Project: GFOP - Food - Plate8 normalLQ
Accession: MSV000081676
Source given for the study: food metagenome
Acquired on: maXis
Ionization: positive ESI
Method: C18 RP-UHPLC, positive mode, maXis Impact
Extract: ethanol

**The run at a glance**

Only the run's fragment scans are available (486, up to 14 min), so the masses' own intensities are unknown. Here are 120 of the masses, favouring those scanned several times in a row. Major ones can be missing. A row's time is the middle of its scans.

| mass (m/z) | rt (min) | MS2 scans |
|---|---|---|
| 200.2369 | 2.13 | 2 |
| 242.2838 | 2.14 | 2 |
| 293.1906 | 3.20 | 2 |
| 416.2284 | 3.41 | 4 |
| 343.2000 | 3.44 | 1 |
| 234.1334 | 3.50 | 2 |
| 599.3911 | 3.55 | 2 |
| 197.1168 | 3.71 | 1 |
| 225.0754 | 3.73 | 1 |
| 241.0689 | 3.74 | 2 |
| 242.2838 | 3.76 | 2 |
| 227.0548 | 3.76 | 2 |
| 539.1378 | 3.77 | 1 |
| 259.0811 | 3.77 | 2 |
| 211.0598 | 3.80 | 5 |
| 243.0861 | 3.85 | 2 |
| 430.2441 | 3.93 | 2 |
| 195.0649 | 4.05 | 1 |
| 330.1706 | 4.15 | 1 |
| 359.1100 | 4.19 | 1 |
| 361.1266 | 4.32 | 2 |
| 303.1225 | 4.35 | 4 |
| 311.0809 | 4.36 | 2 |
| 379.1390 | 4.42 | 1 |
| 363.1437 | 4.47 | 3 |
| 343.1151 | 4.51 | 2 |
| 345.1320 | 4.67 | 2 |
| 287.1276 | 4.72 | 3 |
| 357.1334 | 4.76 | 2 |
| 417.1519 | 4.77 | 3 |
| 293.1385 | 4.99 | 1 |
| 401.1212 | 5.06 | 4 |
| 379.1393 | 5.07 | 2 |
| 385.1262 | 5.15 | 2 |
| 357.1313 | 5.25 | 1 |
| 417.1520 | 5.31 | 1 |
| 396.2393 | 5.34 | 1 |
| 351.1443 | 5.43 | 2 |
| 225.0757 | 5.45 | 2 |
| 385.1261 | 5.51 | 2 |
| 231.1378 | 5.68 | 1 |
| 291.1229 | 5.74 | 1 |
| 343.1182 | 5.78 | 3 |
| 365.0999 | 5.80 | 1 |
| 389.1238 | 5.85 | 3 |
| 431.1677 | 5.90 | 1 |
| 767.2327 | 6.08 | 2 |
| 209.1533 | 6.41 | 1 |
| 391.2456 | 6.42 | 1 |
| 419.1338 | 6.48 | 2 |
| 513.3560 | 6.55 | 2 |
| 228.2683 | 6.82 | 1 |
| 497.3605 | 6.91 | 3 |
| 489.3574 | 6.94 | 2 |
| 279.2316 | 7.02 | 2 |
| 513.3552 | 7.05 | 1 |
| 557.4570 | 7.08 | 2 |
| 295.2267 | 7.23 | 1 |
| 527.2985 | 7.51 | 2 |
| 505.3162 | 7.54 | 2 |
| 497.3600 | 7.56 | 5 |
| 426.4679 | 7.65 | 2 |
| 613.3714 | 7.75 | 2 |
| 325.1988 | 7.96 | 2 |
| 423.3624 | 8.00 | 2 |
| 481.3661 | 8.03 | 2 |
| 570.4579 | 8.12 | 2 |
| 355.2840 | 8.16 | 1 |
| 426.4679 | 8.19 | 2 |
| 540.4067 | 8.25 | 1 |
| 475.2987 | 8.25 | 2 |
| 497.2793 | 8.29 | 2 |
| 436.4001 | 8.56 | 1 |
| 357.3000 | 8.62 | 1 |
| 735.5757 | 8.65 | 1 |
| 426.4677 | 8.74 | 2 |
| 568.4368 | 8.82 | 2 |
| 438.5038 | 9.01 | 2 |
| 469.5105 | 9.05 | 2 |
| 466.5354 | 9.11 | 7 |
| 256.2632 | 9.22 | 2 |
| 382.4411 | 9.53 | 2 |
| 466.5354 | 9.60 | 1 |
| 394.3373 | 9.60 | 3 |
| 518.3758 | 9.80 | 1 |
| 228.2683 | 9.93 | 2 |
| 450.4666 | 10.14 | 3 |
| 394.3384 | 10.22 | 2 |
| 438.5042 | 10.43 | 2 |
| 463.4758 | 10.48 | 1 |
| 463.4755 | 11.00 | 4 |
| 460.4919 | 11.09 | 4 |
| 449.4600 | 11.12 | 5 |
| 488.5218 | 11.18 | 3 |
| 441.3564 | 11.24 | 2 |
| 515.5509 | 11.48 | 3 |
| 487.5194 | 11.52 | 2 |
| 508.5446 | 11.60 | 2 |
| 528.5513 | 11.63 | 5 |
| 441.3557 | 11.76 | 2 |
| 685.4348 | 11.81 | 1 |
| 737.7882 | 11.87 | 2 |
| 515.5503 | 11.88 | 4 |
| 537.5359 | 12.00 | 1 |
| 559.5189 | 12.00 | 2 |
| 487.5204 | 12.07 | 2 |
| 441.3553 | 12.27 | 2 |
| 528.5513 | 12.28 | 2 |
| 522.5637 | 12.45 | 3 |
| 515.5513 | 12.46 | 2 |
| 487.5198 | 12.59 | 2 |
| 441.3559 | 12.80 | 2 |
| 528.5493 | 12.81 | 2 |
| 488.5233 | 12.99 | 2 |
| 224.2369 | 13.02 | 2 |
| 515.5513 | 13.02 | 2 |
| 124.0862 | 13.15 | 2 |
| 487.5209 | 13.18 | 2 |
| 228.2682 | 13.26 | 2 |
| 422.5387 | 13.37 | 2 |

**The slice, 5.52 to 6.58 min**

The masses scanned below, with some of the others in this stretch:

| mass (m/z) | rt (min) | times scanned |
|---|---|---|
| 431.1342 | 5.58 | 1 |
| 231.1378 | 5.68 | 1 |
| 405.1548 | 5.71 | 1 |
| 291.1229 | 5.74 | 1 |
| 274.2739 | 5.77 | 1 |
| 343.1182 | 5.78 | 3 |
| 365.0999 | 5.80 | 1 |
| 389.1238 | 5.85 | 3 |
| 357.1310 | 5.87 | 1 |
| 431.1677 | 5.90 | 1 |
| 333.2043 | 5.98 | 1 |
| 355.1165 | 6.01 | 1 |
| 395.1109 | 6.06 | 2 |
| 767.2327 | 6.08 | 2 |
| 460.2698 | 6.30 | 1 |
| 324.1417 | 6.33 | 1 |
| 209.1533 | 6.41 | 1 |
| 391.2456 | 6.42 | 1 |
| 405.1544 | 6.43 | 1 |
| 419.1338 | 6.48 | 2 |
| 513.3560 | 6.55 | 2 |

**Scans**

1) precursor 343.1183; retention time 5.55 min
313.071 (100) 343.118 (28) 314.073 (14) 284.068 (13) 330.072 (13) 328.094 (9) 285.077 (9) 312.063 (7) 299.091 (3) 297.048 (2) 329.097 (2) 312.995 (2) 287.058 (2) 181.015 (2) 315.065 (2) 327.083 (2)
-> Candidate ion formulas, none certain: C20H15N4O2+ 0.10. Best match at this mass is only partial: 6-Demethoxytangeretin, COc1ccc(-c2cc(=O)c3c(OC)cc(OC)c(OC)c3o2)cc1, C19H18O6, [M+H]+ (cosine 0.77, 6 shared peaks).

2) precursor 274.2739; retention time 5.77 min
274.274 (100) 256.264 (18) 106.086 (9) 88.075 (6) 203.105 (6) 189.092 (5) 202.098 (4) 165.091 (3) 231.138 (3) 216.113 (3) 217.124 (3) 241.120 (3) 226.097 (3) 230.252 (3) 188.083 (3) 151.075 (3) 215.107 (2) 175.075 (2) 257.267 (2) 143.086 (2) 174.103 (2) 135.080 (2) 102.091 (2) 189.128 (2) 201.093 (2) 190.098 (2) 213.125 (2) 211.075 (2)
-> Tentative composition C16H36NO2+.

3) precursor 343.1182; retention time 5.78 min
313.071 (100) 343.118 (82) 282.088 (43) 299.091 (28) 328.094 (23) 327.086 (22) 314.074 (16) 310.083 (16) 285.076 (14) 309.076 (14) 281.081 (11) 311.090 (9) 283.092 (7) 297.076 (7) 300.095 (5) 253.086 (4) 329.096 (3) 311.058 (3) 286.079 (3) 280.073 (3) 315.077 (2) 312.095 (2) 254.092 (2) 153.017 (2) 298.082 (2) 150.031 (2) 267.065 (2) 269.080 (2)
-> [M+H]+ of C19H18O6; probably 6-Demethoxytangeretin, COc1ccc(-c2cc(=O)c3c(OC)cc(OC)c(OC)c3o2)cc1 or a near isomer.
Structure candidates for C19H18O6 [M+H]+, most likely first: 6-Demethoxytangeretin, COc1ccc(-c2cc(=O)c3c(OC)cc(OC)c(OC)c3o2)cc1 24%; Scutellarein tetramethyl ether, COc1ccc(-c2cc(=O)c3c(OC)c(OC)c(OC)cc3o2)cc1 8%; other 68%
Peak formulas, by exact mass: 343.118 precursor; 328.094 C18H16O6+•; 327.086 C18H15O6+ loss of CH4; 313.071 C17H13O6+ loss of C2H6; 311.090 C18H15O5+ loss of CH4O; 310.083 C18H14O5+•; 309.076 C18H13O5+; 299.091 C17H15O5+ loss of C2H4O; 297.076 C17H13O5+ loss of C2H6O; 285.076 C16H13O5+ loss of C3H6O; 282.088 C17H14O4+•; 281.081 C17H13O4+ loss of C2H6O2

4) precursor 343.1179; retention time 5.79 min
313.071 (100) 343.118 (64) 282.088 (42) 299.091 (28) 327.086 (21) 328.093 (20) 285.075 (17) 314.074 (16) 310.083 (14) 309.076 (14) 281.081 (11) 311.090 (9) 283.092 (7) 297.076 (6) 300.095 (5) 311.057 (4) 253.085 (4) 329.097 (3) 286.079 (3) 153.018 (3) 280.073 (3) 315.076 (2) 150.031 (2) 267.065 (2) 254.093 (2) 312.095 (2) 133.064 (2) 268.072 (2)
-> Putatively Scutellarein tetramethyl ether (C19H18O6, [M+H]+): COc1ccc(-c2cc(=O)c3c(OC)c(OC)c(OC)cc3o2)cc1.
Peak formulas, by exact mass: 343.118 precursor; 328.093 C18H16O6+•; 327.086 C18H15O6+ loss of CH4; 313.071 C17H13O6+ loss of C2H6; 311.090 C18H15O5+ loss of CH4O; 310.083 C18H14O5+•; 309.076 C18H13O5+; 299.091 C17H15O5+ loss of C2H4O; 297.076 C17H13O5+ loss of C2H6O; 285.075 C16H13O5+ loss of C3H6O; 282.088 C17H14O4+•; 281.081 C17H13O4+ loss of C2H6O2; 267.065 C16H11O4+ loss of C3H8O2; 253.085 C16H13O3+ loss of C3H6O3; 153.018 C7H5O4+; 133.064 C9H9O+

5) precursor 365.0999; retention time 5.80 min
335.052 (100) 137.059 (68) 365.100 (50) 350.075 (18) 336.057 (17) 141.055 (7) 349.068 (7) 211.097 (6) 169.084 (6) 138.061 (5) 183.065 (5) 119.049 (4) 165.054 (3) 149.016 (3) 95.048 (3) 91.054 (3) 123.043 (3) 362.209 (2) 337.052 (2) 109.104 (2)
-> Comes out with scan 3, and together they fit one molecule, C19H18O6, as [M+H]+ there and [M+Na]+ here. That would make the ion C19H18NaO6+.
Peak formulas, by exact mass: 365.100 precursor; 350.075 C18H15NaO6+•; 349.068 C18H14NaO6+ loss of CH4; 335.052 C17H12NaO6+ loss of C2H6; 183.065 C9H11O4+; 141.055 C7H9O3+; 137.059 C8H9O2+

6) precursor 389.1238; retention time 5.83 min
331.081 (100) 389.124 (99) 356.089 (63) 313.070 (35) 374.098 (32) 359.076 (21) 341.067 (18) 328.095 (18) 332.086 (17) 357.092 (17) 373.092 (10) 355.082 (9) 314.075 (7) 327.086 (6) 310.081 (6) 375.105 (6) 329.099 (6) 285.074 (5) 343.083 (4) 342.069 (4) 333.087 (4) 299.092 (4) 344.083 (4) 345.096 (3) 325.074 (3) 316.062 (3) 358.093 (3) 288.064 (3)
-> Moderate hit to Artemetin, COc1ccc(-c2oc3cc(OC)c(OC)c(O)c3c(=O)c2OC)cc1OC; C20H20O8 as [M+H]+. The formula is firmer than the structure.
Peak formulas, by exact mass: 389.124 precursor; 374.098 C19H18O8+•; 373.092 C19H17O8+ loss of CH4; 359.076 C18H15O8+ loss of C2H6; 356.089 C19H16O7+•; 345.096 C18H17O7+ loss of C2H4O; 331.081 C17H15O7+ loss of C3H6O; 327.086 C18H15O6+ loss of C2H6O2; 313.070 C17H13O6+ loss of C3H8O2; 285.074 C16H13O5+

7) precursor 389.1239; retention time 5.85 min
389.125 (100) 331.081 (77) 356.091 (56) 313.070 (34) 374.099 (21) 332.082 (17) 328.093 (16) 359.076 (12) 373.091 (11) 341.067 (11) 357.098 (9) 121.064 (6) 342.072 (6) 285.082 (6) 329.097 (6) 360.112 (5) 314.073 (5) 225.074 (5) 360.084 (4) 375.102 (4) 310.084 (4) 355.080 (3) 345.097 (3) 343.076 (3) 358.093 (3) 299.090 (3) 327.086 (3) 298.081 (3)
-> Candidate ion formulas, none certain: C21H17N4O4+ 0.16.

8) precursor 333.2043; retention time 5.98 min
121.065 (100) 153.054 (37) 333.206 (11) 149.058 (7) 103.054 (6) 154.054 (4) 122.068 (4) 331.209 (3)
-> Small ions: 153.054 C8H9O3+, 121.065 C8H9O+, 103.054 C8H7+.

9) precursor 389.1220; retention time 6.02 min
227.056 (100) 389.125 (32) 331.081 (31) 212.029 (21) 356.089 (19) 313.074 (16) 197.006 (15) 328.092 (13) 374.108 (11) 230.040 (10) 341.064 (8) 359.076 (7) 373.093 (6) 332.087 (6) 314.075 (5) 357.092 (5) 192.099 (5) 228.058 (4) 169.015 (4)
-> Tentative composition C20H21O8+. This scan alone may not settle the call.

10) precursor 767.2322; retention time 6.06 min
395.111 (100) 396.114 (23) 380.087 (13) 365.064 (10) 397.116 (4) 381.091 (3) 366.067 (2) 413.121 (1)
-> The ion is C40H40NaO14+.
Peak formulas, by exact mass: 395.111 C22H19O7+; 365.064 C20H13O7+

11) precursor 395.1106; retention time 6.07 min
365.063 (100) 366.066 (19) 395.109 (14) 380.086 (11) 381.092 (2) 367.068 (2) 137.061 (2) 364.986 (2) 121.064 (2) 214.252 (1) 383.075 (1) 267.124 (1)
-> [M+Na]+ of C20H20O7; best candidate, uncertain: Tangeritin, COc1ccc(-c2cc(=O)c3c(OC)c(OC)c(OC)c(OC)c3o2)cc1.
Structure candidates for C20H20O7 [M+Na]+, most likely first: Tangeritin, COc1ccc(-c2cc(=O)c3c(OC)c(OC)c(OC)c(OC)c3o2)cc1 68%; 5,6,7,8-tetramethoxy-2-(2-methoxyphenyl)chromen-4-one, COc1ccccc1-c1cc(=O)c2c(OC)c(OC)c(OC)c(OC)c2o1 5%; Sinensetin, COc1ccc(-c2cc(=O)c3c(OC)c(OC)c(OC)cc3o2)cc1OC 4%; other 23%
Peak formulas, by exact mass: 395.109 precursor; 380.086 C19H17NaO7+•; 365.063 C18H14NaO7+ loss of C2H6

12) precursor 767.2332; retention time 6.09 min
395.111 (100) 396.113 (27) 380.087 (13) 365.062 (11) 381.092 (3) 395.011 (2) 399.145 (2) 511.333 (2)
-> Elutes with scan 11, and together they fit one molecule, C20H20O7, as [M+Na]+ there and [2M+Na]+ here. The ion is then C40H40NaO14+.
Peak formulas, by exact mass: 395.111 C22H19O7+; 380.087 C21H16O7+•

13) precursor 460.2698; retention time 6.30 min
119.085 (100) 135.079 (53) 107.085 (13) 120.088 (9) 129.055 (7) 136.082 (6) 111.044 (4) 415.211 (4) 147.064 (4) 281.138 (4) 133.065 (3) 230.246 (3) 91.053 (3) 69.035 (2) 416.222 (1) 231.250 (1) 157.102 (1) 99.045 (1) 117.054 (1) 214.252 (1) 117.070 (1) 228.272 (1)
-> Small ions: 119.085 C9H11+, 107.085 C8H11+. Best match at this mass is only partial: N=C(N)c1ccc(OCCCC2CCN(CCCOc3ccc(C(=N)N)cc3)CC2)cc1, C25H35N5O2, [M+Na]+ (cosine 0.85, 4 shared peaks).

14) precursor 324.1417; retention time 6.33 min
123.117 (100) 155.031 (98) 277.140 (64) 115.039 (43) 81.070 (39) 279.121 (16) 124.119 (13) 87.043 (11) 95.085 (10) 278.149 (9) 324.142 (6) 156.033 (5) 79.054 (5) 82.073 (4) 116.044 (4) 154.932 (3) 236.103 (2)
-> Ion C14H23NNaO6+, likely [M+Na]+ of C14H23NO6; structure open.
Peak formulas, by exact mass: 324.142 precursor; 155.031 C5H8NaO4+; 123.117 C9H15+; 115.039 C5H7O3+; 95.085 C7H11+; 87.043 C4H7O2+; 81.070 C6H9+; 79.054 C6H7+

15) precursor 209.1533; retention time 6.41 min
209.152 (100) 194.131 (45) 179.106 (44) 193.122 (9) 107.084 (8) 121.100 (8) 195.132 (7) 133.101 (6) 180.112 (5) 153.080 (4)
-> Tentative composition C13H21O2+. The call may need more than this one scan.
Peak formulas, by exact mass: 209.152 precursor; 193.122 C12H17O2+ loss of CH4; 179.106 C11H15O2+ loss of C2H6; 133.101 C10H13+ loss of C3H8O2; 121.100 C9H13+ loss of C4H8O2

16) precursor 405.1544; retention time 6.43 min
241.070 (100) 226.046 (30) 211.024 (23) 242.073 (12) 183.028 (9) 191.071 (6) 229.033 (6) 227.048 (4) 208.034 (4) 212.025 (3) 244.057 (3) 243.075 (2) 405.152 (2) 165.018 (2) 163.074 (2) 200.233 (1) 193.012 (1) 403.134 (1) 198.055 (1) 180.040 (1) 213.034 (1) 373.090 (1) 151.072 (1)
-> Ion C21H25O8+, likely [M+H]+ of C21H24O8; structure open.
Structure candidates for C21H24O8 [M+H]+, most likely first: Citromitin, COc1ccc(C2CC(=O)c3c(OC)c(OC)c(OC)c(OC)c3O2)cc1OC 24%; COc1c(C)cc(C2CC(=O)c3c(OC)c(OC)c(OC)c(OC)c3O2)cc1O 5%; COc1ccc(C=CC(=O)c2c(O)c(OC)c(OC)c(OC)c2OC)cc1OC 5%; other 66%
Peak formulas, by exact mass: 405.152 precursor; 241.070 C11H13O6+; 229.033 C9H9O7+; 226.046 C10H10O6+•; 183.028 C8H7O5+

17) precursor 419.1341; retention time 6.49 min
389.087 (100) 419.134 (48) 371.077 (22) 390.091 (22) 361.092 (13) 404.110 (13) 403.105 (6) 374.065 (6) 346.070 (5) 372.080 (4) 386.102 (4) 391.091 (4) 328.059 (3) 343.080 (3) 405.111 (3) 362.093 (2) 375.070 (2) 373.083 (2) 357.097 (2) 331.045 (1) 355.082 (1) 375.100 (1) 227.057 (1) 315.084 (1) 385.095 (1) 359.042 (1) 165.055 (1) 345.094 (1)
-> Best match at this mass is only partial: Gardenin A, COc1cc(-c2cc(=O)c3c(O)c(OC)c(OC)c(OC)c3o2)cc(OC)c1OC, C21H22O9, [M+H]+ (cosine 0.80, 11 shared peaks).

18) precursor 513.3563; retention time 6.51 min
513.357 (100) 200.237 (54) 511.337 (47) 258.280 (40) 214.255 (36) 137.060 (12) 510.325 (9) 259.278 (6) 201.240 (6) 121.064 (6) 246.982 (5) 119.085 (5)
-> Small ions: 137.060 C8H9O2+, 119.085 C9H11+.

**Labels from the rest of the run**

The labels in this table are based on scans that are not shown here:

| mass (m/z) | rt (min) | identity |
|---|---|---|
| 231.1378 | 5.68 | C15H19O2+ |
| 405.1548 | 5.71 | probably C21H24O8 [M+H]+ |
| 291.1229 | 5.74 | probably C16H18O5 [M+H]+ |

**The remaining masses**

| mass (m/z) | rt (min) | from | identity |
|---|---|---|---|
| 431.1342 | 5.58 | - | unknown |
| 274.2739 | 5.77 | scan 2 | tentatively C16H36NO2+ |
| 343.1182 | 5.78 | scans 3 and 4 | likely 6-Demethoxytangeretin or an isomer, C19H18O6 [M+H]+ |
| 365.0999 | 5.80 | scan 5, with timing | probably [M+Na]+ of the molecule that gives 343.1182 (likely 6-Demethoxytangeretin or an isomer) |
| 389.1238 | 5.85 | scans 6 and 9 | tentatively Artemetin or an isomer, C20H20O8 [M+H]+ |
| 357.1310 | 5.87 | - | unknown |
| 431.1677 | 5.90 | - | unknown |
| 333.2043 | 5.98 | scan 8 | unknown |
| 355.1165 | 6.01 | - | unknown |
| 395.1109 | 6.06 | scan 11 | tentatively Tangeritin, C20H20O7 [M+Na]+ |
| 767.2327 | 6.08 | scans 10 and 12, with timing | probably [2M+Na]+ of the molecule that gives 395.1109 (tentatively Tangeritin) |
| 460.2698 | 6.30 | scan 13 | unknown |
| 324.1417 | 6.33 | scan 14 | probably C14H23NO6 [M+Na]+ |
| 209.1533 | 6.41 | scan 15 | tentatively C13H21O2+ |
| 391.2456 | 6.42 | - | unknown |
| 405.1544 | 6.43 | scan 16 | probably C21H24O8 [M+H]+ |
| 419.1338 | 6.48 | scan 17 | unknown |
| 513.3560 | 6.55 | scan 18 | unknown |

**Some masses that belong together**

- At 5.78 min, 2 masses probably come from one molecule, likely 6-Demethoxytangeretin or an isomer (C19H18O6): 343.1182 [M+H]+ and 365.0999 [M+Na]+.
- At 6.06 min, 2 masses probably come from one molecule, tentatively Tangeritin (C20H20O7): 395.1109 [M+Na]+ and 767.2327 [2M+Na]+.